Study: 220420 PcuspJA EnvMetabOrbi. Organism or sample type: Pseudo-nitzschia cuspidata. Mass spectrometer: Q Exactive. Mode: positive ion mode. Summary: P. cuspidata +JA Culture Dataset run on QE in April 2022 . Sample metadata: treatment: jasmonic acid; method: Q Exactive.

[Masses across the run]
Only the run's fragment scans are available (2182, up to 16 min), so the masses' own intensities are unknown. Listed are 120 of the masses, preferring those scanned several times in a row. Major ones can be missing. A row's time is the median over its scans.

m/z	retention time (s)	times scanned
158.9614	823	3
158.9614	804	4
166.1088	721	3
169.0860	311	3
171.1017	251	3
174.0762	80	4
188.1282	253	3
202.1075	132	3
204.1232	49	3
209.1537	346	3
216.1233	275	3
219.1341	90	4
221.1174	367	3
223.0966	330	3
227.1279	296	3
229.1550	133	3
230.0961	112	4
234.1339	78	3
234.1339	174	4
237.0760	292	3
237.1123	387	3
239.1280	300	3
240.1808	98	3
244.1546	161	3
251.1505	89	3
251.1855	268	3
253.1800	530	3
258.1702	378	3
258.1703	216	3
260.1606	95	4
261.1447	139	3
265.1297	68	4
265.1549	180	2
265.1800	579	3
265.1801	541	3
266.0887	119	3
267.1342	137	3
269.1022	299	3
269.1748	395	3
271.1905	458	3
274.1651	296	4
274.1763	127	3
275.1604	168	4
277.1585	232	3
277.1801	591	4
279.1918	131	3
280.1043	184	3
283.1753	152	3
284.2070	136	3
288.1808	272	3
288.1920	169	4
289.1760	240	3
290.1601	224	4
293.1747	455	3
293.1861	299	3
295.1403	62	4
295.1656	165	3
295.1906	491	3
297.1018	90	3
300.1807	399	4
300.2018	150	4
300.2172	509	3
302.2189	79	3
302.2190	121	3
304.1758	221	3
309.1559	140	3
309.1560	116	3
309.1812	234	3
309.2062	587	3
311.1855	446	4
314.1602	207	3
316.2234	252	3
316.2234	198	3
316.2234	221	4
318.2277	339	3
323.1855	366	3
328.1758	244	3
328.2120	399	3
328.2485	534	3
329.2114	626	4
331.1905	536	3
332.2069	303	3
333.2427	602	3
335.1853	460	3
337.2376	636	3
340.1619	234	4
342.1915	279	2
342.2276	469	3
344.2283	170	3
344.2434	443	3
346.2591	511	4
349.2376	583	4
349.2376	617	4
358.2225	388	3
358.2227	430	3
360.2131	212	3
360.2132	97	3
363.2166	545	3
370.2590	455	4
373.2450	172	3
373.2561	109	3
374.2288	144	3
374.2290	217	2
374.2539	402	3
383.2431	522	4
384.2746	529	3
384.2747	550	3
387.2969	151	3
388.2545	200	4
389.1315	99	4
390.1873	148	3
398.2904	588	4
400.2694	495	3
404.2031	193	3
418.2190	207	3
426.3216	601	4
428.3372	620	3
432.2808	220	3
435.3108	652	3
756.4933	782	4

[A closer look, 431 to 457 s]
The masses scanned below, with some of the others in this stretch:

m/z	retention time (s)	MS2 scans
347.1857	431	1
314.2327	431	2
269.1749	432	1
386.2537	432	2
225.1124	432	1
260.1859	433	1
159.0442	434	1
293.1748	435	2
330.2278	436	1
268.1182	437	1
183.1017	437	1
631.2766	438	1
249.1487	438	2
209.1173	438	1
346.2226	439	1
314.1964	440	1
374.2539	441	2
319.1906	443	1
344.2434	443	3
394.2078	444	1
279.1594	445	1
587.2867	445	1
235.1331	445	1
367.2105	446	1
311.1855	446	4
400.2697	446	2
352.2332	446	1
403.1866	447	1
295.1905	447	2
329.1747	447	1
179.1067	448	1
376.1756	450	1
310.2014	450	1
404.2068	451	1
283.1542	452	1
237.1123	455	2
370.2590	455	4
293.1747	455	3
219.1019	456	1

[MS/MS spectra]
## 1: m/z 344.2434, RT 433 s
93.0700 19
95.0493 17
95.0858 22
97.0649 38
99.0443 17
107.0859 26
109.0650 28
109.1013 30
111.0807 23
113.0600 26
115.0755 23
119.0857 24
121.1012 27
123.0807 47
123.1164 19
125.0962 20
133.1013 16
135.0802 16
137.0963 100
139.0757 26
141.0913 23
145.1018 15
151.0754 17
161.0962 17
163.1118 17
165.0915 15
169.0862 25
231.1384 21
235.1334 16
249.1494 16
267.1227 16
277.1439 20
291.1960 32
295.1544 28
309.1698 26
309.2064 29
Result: Likely formula C18H30O5 ([M+NH4]+, ion C18H34NO5+).
Annotated peaks: 309.2064: C18H29O4+; 291.1960: C18H27O3+; 249.1494: C15H21O3+; 231.1384: C15H19O2+; 169.0862: C9H13O3+; 165.0915: C10H13O2+; 163.1118: C11H15O+; 161.0962: C11H13O+; 151.0754: C9H11O2+; 145.1018: C11H13+; 141.0913: C8H13O2+; 139.0757: C8H11O2+; 135.0802: C9H11O+; 125.0962: C8H13O+; 123.1164: C9H15+; 119.0857: C9H11+; 115.0755: C6H11O2+; 113.0600: C6H9O2+; 111.0807: C7H11O+; 109.1013: C8H13+; 109.0650: C7H9O+; 107.0859: C8H11+; 99.0443: C5H7O2+; 97.0649: C6H9O+; 95.0858: C7H11+; 95.0493: C6H7O+; 93.0700: C7H9+

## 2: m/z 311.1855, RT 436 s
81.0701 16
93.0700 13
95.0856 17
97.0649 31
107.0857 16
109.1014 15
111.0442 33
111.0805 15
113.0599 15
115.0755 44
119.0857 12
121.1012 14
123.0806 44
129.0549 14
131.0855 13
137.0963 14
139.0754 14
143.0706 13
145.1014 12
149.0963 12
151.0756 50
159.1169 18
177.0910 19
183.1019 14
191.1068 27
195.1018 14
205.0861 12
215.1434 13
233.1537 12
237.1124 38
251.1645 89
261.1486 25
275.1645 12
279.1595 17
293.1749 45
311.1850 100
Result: The ion is C17H27O5+.
Annotated peaks: 311.1850: precursor; 293.1749: C17H25O4+; 279.1595: C16H23O4+; 275.1645: C17H23O3+; 261.1486: C16H21O3+; 251.1645: C15H23O3+; 237.1124: C13H17O4+; 233.1537: C15H21O2+; 215.1434: C15H19O+; 195.1018: C11H15O3+; 191.1068: C12H15O2+; 183.1019: C10H15O3+; 177.0910: C11H13O2+; 159.1169: C12H15+; 151.0756: C9H11O2+; 149.0963: C10H13O+; 145.1014: C11H13+; 143.0706: C7H11O3+; 139.0754: C8H11O2+; 131.0855: C10H11+; 129.0549: C6H9O3+; 119.0857: C9H11+; 115.0755: C6H11O2+; 113.0599: C6H9O2+; 111.0805: C7H11O+; 111.0442: C6H7O2+; 109.1014: C8H13+; 107.0857: C8H11+; 97.0649: C6H9O+; 95.0856: C7H11+; 93.0700: C7H9+; 81.0701: C6H9+

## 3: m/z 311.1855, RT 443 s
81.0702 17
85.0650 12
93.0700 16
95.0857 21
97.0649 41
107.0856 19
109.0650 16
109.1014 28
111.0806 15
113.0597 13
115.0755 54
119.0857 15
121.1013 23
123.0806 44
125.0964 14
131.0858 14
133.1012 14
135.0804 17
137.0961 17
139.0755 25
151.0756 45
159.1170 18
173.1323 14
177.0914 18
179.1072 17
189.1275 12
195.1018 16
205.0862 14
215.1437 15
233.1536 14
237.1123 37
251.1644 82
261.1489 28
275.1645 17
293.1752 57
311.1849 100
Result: The ion is C17H27O5+.
Annotated peaks: 311.1849: precursor; 293.1752: C17H25O4+; 275.1645: C17H23O3+; 261.1489: C16H21O3+; 251.1644: C15H23O3+; 237.1123: C13H17O4+; 233.1536: C15H21O2+; 215.1437: C15H19O+; 195.1018: C11H15O3+; 189.1275: C13H17O+; 179.1072: C11H15O2+; 177.0914: C11H13O2+; 173.1323: C13H17+; 159.1170: C12H15+; 151.0756: C9H11O2+; 139.0755: C8H11O2+; 135.0804: C9H11O+; 131.0858: C10H11+; 125.0964: C8H13O+; 119.0857: C9H11+; 115.0755: C6H11O2+; 113.0597: C6H9O2+; 111.0806: C7H11O+; 109.1014: C8H13+; 109.0650: C7H9O+; 107.0856: C8H11+; 97.0649: C6H9O+; 95.0857: C7H11+; 93.0700: C7H9+; 85.0650: C5H9O+; 81.0702: C6H9+

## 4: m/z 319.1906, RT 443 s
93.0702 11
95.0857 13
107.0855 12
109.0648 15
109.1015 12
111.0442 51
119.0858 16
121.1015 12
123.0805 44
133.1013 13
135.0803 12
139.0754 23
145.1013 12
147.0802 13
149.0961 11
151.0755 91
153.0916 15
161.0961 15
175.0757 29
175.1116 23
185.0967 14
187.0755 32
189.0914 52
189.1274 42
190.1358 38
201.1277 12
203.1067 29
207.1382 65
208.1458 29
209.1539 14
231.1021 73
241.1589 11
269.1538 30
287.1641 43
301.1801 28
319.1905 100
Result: The ion is C19H27O4+.
Annotated peaks: 319.1905: precursor; 301.1801: C19H25O3+; 287.1641: C18H23O3+; 269.1538: C18H21O2+; 241.1589: C17H21O+; 231.1021: C14H15O3+; 209.1539: C13H21O2+; 208.1458: C13H20O2+•; 207.1382: C13H19O2+; 203.1067: C13H15O2+; 201.1277: C14H17O+; 190.1358: C13H18O+•; 189.1274: C13H17O+; 189.0914: C12H13O2+; 187.0755: C12H11O2+; 185.0967: C13H13O+; 175.1116: C12H15O+; 175.0757: C11H11O2+; 161.0961: C11H13O+; 153.0916: C9H13O2+; 151.0755: C9H11O2+; 149.0961: C10H13O+; 147.0802: C10H11O+; 145.1013: C11H13+; 139.0754: C8H11O2+; 135.0803: C9H11O+; 119.0858: C9H11+; 111.0442: C6H7O2+; 109.1015: C8H13+; 109.0648: C7H9O+; 107.0855: C8H11+; 95.0857: C7H11+; 93.0702: C7H9+

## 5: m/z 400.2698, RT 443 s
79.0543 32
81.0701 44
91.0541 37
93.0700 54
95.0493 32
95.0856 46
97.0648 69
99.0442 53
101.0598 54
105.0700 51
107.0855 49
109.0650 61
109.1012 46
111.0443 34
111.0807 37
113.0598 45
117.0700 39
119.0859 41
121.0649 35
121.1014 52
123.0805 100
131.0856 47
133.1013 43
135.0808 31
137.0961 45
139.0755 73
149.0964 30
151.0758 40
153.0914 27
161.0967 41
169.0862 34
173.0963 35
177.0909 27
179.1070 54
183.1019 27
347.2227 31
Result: Likely formula C21H34O6 ([M+NH4]+, ion C21H38NO6+).
Annotated peaks: 347.2227: C21H31O4+; 183.1019: C10H15O3+; 179.1070: C11H15O2+; 177.0909: C11H13O2+; 173.0963: C12H13O+; 169.0862: C9H13O3+; 161.0967: C11H13O+; 153.0914: C9H13O2+; 151.0758: C9H11O2+; 149.0964: C10H13O+; 139.0755: C8H11O2+; 135.0808: C9H11O+; 131.0856: C10H11+; 121.0649: C8H9O+; 119.0859: C9H11+; 117.0700: C9H9+; 113.0598: C6H9O2+; 111.0807: C7H11O+; 111.0443: C6H7O2+; 109.1012: C8H13+; 109.0650: C7H9O+; 107.0855: C8H11+; 105.0700: C8H9+; 101.0598: C5H9O2+; 99.0442: C5H7O2+; 97.0648: C6H9O+; 95.0856: C7H11+; 95.0493: C6H7O+; 93.0700: C7H9+; 91.0541: C7H7+; 81.0701: C6H9+; 79.0543: C6H7+

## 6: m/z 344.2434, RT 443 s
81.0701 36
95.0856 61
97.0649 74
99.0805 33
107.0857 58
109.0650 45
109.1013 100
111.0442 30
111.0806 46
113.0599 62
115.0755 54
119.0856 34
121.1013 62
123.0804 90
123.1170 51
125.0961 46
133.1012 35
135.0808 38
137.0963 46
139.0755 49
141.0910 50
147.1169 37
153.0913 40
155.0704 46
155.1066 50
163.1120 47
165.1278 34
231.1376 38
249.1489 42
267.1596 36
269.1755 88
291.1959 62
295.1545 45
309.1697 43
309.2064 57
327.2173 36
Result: The ion is C18H34NO5+.
Annotated peaks: 327.2173: C18H31O5+; 309.2064: C18H29O4+; 291.1959: C18H27O3+; 269.1755: C15H25O4+; 267.1596: C15H23O4+; 249.1489: C15H21O3+; 231.1376: C15H19O2+; 165.1278: C11H17O+; 163.1120: C11H15O+; 155.1066: C9H15O2+; 155.0704: C8H11O3+; 153.0913: C9H13O2+; 147.1169: C11H15+; 141.0910: C8H13O2+; 139.0755: C8H11O2+; 135.0808: C9H11O+; 125.0961: C8H13O+; 123.1170: C9H15+; 119.0856: C9H11+; 115.0755: C6H11O2+; 113.0599: C6H9O2+; 111.0806: C7H11O+; 111.0442: C6H7O2+; 109.1013: C8H13+; 109.0650: C7H9O+; 107.0857: C8H11+; 99.0805: C6H11O+; 97.0649: C6H9O+; 95.0856: C7H11+; 81.0701: C6H9+

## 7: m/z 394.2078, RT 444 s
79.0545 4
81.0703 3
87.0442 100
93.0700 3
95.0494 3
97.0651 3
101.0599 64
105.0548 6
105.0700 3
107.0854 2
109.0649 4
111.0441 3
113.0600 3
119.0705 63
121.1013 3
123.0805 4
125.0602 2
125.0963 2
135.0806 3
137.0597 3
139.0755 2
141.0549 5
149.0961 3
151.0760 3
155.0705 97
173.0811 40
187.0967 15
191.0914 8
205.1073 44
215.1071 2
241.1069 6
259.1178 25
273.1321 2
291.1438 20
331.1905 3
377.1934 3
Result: Likely formula C17H28O9 ([M+NH4]+, ion C17H32NO9+).
Annotated peaks: 291.1438: C13H23O7+; 259.1178: C12H19O6+; 205.1073: C9H17O5+; 191.0914: C8H15O5+; 187.0967: C9H15O4+; 173.0811: C8H13O4+; 155.0705: C8H11O3+; 141.0549: C7H9O3+; 119.0705: C5H11O3+; 105.0548: C4H9O3+; 101.0599: C5H9O2+; 87.0442: C4H7O2+

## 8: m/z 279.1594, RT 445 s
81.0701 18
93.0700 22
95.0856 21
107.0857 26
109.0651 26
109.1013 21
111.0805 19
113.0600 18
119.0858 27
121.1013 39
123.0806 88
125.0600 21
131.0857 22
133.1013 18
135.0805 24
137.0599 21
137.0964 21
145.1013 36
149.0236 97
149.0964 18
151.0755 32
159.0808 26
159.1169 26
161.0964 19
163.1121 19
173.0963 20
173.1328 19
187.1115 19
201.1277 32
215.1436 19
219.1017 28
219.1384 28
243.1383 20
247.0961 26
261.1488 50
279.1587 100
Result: The ion is C16H23O4+.
Annotated peaks: 279.1587: precursor; 261.1488: C16H21O3+; 243.1383: C16H19O2+; 219.1384: C14H19O2+; 219.1017: C13H15O3+; 215.1436: C15H19O+; 201.1277: C14H17O+; 187.1115: C13H15O+; 173.1328: C13H17+; 173.0963: C12H13O+; 163.1121: C11H15O+; 161.0964: C11H13O+; 159.1169: C12H15+; 159.0808: C11H11O+; 151.0755: C9H11O2+; 149.0964: C10H13O+; 149.0236: C8H5O3+; 145.1013: C11H13+; 137.0599: C8H9O2+; 135.0805: C9H11O+; 131.0857: C10H11+; 125.0600: C7H9O2+; 119.0858: C9H11+; 113.0600: C6H9O2+; 111.0805: C7H11O+; 109.1013: C8H13+; 109.0651: C7H9O+; 107.0857: C8H11+; 95.0856: C7H11+; 93.0700: C7H9+; 81.0701: C6H9+

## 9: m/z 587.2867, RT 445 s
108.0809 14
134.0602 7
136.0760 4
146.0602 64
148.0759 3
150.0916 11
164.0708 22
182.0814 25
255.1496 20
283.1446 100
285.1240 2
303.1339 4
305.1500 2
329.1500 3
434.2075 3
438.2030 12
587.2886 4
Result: Likely formula C33H38N4O6 ([M+H]+, ion C33H39N4O6+). Likely class: Tetrapyrroles and derivatives.
Candidates for C33H38N4O6 [M+H]+, with the chance of each: C=CC1=C(C)C(Cc2[nH]c(C3CC(=O)c4c3[nH]c(Cc3[nH]c(C=O)c(C)c3CCO)c4C)c(CCC(=O)O)c2C)NC1=O 0.12; not listed 0.88
Annotated peaks: 587.2886: precursor; 438.2030: C24H28N3O5+; 283.1446: C17H19N2O2+; 255.1496: C16H19N2O+; 182.0814: C9H12NO3+; 164.0708: C9H10NO2+; 150.0916: C9H12NO+; 146.0602: C9H8NO+; 134.0602: C8H8NO+; 108.0809: C7H10N+

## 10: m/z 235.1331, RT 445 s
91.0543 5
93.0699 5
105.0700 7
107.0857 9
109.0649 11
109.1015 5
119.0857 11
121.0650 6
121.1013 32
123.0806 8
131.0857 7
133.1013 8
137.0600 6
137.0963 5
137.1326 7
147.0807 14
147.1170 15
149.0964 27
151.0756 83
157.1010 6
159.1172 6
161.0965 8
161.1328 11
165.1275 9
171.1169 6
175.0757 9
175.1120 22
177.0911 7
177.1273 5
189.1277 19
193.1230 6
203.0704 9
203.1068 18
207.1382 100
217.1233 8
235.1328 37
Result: The ion is C14H19O3+.
Annotated peaks: 235.1328: precursor; 217.1233: C14H17O2+; 207.1382: C13H19O2+; 203.1068: C13H15O2+; 193.1230: C12H17O2+; 189.1277: C13H17O+; 177.1273: C12H17O+; 177.0911: C11H13O2+; 175.1120: C12H15O+; 175.0757: C11H11O2+; 171.1169: C13H15+; 165.1275: C11H17O+; 161.1328: C12H17+; 161.0965: C11H13O+; 159.1172: C12H15+; 157.1010: C12H13+; 151.0756: C9H11O2+; 149.0964: C10H13O+; 147.1170: C11H15+; 147.0807: C10H11O+; 137.1326: C10H17+; 137.0600: C8H9O2+; 131.0857: C10H11+; 121.0650: C8H9O+; 119.0857: C9H11+; 109.1015: C8H13+; 109.0649: C7H9O+; 107.0857: C8H11+; 105.0700: C8H9+; 93.0699: C7H9+; 91.0543: C7H7+

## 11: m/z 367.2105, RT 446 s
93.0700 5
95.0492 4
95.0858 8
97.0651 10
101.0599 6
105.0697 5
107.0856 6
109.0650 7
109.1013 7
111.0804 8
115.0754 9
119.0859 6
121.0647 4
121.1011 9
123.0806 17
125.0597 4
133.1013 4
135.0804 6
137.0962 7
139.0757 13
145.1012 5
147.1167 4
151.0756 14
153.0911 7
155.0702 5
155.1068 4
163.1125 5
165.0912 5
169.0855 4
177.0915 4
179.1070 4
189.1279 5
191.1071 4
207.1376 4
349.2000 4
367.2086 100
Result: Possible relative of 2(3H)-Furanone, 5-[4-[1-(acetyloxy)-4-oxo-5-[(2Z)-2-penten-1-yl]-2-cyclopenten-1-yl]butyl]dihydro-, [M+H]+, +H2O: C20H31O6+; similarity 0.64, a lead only. Neutral losses: H2O to 349.2000. Small ions: 165.0912 C10H13O2+, 155.1068 C9H15O2+, 155.0702 C8H11O3+, 153.0911 C9H13O2+, 151.0756 C9H11O2+, 147.1167 C11H15+, 145.1012 C11H13+, 139.0757 C8H11O2+, 135.0804 C9H11O+, 125.0597 C7H9O2+, 121.0647 C8H9O+, 119.0859 C9H11+, 115.0754 C6H11O2+, 111.0804 C7H11O+, 109.1013 C8H13+, 109.0650 C7H9O+, 107.0856 C8H11+, 105.0697 C8H9+, 101.0599 C5H9O2+, 97.0651 C6H9O+, 95.0858 C7H11+, 95.0492 C6H7O+, 93.0700 C7H9+.

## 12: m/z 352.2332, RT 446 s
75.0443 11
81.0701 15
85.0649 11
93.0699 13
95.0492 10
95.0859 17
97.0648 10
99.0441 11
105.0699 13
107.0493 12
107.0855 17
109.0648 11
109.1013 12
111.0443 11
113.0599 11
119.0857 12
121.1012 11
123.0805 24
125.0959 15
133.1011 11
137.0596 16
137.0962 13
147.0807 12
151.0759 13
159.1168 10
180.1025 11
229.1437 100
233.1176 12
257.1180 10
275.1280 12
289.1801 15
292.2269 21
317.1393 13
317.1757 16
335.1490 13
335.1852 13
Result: Tentative formulas, best first: C16H34NO7+ 0.16. Small ions: 151.0759 C9H11O2+, 125.0959 C8H13O+, 119.0857 C9H11+, 113.0599 C6H9O2+, 111.0443 C6H7O2+, 109.1013 C8H13+, 109.0648 C7H9O+, 107.0855 C8H11+, 107.0493 C7H7O+, 105.0699 C8H9+, 99.0441 C5H7O2+, 97.0648 C6H9O+, 95.0859 C7H11+, 95.0492 C6H7O+, 93.0699 C7H9+, 85.0649 C5H9O+, 81.0701 C6H9+, 75.0443 C3H7O2+.

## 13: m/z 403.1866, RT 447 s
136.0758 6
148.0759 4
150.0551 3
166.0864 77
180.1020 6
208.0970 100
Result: Likely formula C21H26N2O6 ([M+H]+, ion C21H27N2O6+).
Candidates for C21H26N2O6 [M+H]+, with the chance of each: COC(=O)CCc1c(Cc2[nH]c(C=O)c(C)c2CCC(=O)OC)[nH]c(C=O)c1C 0.43; COC(=O)CCc1c(C=O)[nH]c(Cc2[nH]c(C=O)c(C)c2CCC(=O)OC)c1C (in silico) 0.03; not listed 0.54
Annotated peaks: 208.0970: C11H14NO3+; 180.1020: C10H14NO2+; 166.0864: C9H12NO2+; 136.0758: C8H10NO+

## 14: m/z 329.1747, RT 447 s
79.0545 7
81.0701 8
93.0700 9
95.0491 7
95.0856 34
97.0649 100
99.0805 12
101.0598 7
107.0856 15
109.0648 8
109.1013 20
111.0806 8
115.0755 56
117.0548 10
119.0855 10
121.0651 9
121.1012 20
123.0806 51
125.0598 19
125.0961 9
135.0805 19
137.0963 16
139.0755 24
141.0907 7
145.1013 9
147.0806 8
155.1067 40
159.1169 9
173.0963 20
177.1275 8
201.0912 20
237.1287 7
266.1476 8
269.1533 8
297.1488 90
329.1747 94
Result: The ion is C20H25O4+. May be an in-source fragment.
Annotated peaks: 329.1747: precursor; 297.1488: C19H21O3+; 269.1533: C18H21O2+; 201.0912: C13H13O2+; 177.1275: C12H17O+; 173.0963: C12H13O+; 159.1169: C12H15+; 155.1067: C9H15O2+; 147.0806: C10H11O+; 145.1013: C11H13+; 141.0907: C8H13O2+; 139.0755: C8H11O2+; 135.0805: C9H11O+; 125.0961: C8H13O+; 125.0598: C7H9O2+; 121.0651: C8H9O+; 119.0855: C9H11+; 117.0548: C5H9O3+; 115.0755: C6H11O2+; 111.0806: C7H11O+; 109.1013: C8H13+; 109.0648: C7H9O+; 107.0856: C8H11+; 101.0598: C5H9O2+; 99.0805: C6H11O+; 97.0649: C6H9O+; 95.0856: C7H11+; 95.0491: C6H7O+; 93.0700: C7H9+; 81.0701: C6H9+; 79.0545: C6H7+

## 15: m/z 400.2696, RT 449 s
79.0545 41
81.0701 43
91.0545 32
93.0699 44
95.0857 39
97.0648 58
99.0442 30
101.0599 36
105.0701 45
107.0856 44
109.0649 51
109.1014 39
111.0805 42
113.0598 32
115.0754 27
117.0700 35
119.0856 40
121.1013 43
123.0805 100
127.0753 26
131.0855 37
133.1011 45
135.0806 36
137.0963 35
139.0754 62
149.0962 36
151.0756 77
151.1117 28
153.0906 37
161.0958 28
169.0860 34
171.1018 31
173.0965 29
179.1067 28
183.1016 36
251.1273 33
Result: Likely formula C21H34O6 ([M+NH4]+, ion C21H38NO6+).
Annotated peaks: 183.1016: C10H15O3+; 179.1067: C11H15O2+; 173.0965: C12H13O+; 171.1018: C9H15O3+; 169.0860: C9H13O3+; 161.0958: C11H13O+; 153.0906: C9H13O2+; 151.1117: C10H15O+; 151.0756: C9H11O2+; 149.0962: C10H13O+; 139.0754: C8H11O2+; 135.0806: C9H11O+; 131.0855: C10H11+; 127.0753: C7H11O2+; 119.0856: C9H11+; 117.0700: C9H9+; 115.0754: C6H11O2+; 113.0598: C6H9O2+; 111.0805: C7H11O+; 109.1014: C8H13+; 109.0649: C7H9O+; 107.0856: C8H11+; 105.0701: C8H9+; 101.0599: C5H9O2+; 99.0442: C5H7O2+; 97.0648: C6H9O+; 95.0857: C7H11+; 93.0699: C7H9+; 91.0545: C7H7+; 81.0701: C6H9+; 79.0545: C6H7+

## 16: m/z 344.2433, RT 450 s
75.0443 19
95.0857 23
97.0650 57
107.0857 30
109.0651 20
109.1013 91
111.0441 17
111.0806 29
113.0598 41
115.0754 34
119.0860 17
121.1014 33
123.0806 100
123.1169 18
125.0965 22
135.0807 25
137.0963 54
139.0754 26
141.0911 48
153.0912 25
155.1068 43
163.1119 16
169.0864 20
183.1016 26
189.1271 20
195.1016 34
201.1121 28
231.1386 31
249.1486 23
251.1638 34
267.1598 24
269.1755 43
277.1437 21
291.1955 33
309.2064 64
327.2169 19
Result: The ion is C18H34NO5+.
Annotated peaks: 327.2169: C18H31O5+; 309.2064: C18H29O4+; 291.1955: C18H27O3+; 269.1755: C15H25O4+; 267.1598: C15H23O4+; 251.1638: C15H23O3+; 249.1486: C15H21O3+; 231.1386: C15H19O2+; 201.1121: C10H17O4+; 189.1271: C13H17O+; 183.1016: C10H15O3+; 169.0864: C9H13O3+; 163.1119: C11H15O+; 155.1068: C9H15O2+; 153.0912: C9H13O2+; 141.0911: C8H13O2+; 139.0754: C8H11O2+; 135.0807: C9H11O+; 125.0965: C8H13O+; 123.1169: C9H15+; 119.0860: C9H11+; 115.0754: C6H11O2+; 113.0598: C6H9O2+; 111.0806: C7H11O+; 111.0441: C6H7O2+; 109.1013: C8H13+; 109.0651: C7H9O+; 107.0857: C8H11+; 97.0650: C6H9O+; 95.0857: C7H11+; 75.0443: C3H7O2+

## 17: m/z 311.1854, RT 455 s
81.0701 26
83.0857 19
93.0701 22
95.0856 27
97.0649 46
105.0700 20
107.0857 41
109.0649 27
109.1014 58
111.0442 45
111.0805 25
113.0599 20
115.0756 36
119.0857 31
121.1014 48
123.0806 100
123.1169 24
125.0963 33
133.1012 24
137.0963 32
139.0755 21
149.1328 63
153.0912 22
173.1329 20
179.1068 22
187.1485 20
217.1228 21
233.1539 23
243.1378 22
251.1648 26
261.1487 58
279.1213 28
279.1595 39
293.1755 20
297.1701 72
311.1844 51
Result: The ion is C17H27O5+.
Annotated peaks: 311.1844: precursor; 297.1701: C16H25O5+; 293.1755: C17H25O4+; 279.1595: C16H23O4+; 261.1487: C16H21O3+; 251.1648: C15H23O3+; 243.1378: C16H19O2+; 233.1539: C15H21O2+; 217.1228: C14H17O2+; 187.1485: C14H19+; 179.1068: C11H15O2+; 173.1329: C13H17+; 153.0912: C9H13O2+; 149.1328: C11H17+; 139.0755: C8H11O2+; 125.0963: C8H13O+; 123.1169: C9H15+; 119.0857: C9H11+; 115.0756: C6H11O2+; 113.0599: C6H9O2+; 111.0805: C7H11O+; 111.0442: C6H7O2+; 109.1014: C8H13+; 109.0649: C7H9O+; 107.0857: C8H11+; 105.0700: C8H9+; 97.0649: C6H9O+; 95.0856: C7H11+; 93.0701: C7H9+; 83.0857: C6H11+; 81.0701: C6H9+

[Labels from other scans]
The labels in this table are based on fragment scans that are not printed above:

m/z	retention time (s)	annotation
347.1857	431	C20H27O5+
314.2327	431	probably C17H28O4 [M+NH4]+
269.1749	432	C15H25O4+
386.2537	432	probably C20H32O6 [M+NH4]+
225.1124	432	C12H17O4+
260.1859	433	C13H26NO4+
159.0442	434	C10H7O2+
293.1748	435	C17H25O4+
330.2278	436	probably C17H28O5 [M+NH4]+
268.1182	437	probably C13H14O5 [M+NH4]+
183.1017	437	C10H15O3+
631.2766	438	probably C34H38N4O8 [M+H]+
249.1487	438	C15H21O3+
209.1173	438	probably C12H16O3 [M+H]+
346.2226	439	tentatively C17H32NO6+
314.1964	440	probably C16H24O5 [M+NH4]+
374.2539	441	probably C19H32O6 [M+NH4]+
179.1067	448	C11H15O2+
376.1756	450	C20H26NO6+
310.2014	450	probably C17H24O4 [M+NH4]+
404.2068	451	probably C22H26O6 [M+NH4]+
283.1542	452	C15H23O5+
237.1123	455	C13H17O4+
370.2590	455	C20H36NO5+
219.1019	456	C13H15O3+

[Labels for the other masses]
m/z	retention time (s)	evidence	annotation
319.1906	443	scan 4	C19H27O4+
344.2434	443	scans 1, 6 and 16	probably C18H30O5 [M+NH4]+
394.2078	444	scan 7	probably C17H28O9 [M+NH4]+
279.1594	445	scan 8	C16H23O4+
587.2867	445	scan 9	probably C33H38N4O6 [M+H]+
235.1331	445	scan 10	C14H19O3+
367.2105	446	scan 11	unassigned
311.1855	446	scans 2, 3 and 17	C17H27O5+
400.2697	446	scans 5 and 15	probably C21H34O6 [M+NH4]+
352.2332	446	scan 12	unassigned
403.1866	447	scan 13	probably C21H26N2O6 [M+H]+
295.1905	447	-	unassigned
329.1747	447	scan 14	C20H25O4+
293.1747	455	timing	probably [M+H]+ of the molecule that gives 310.2014 (C17H24O4)

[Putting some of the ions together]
- At 450 s, 2 masses probably come from one molecule, C17H24O4: 310.2014 [M+NH4]+ and 293.1747 [M+H]+.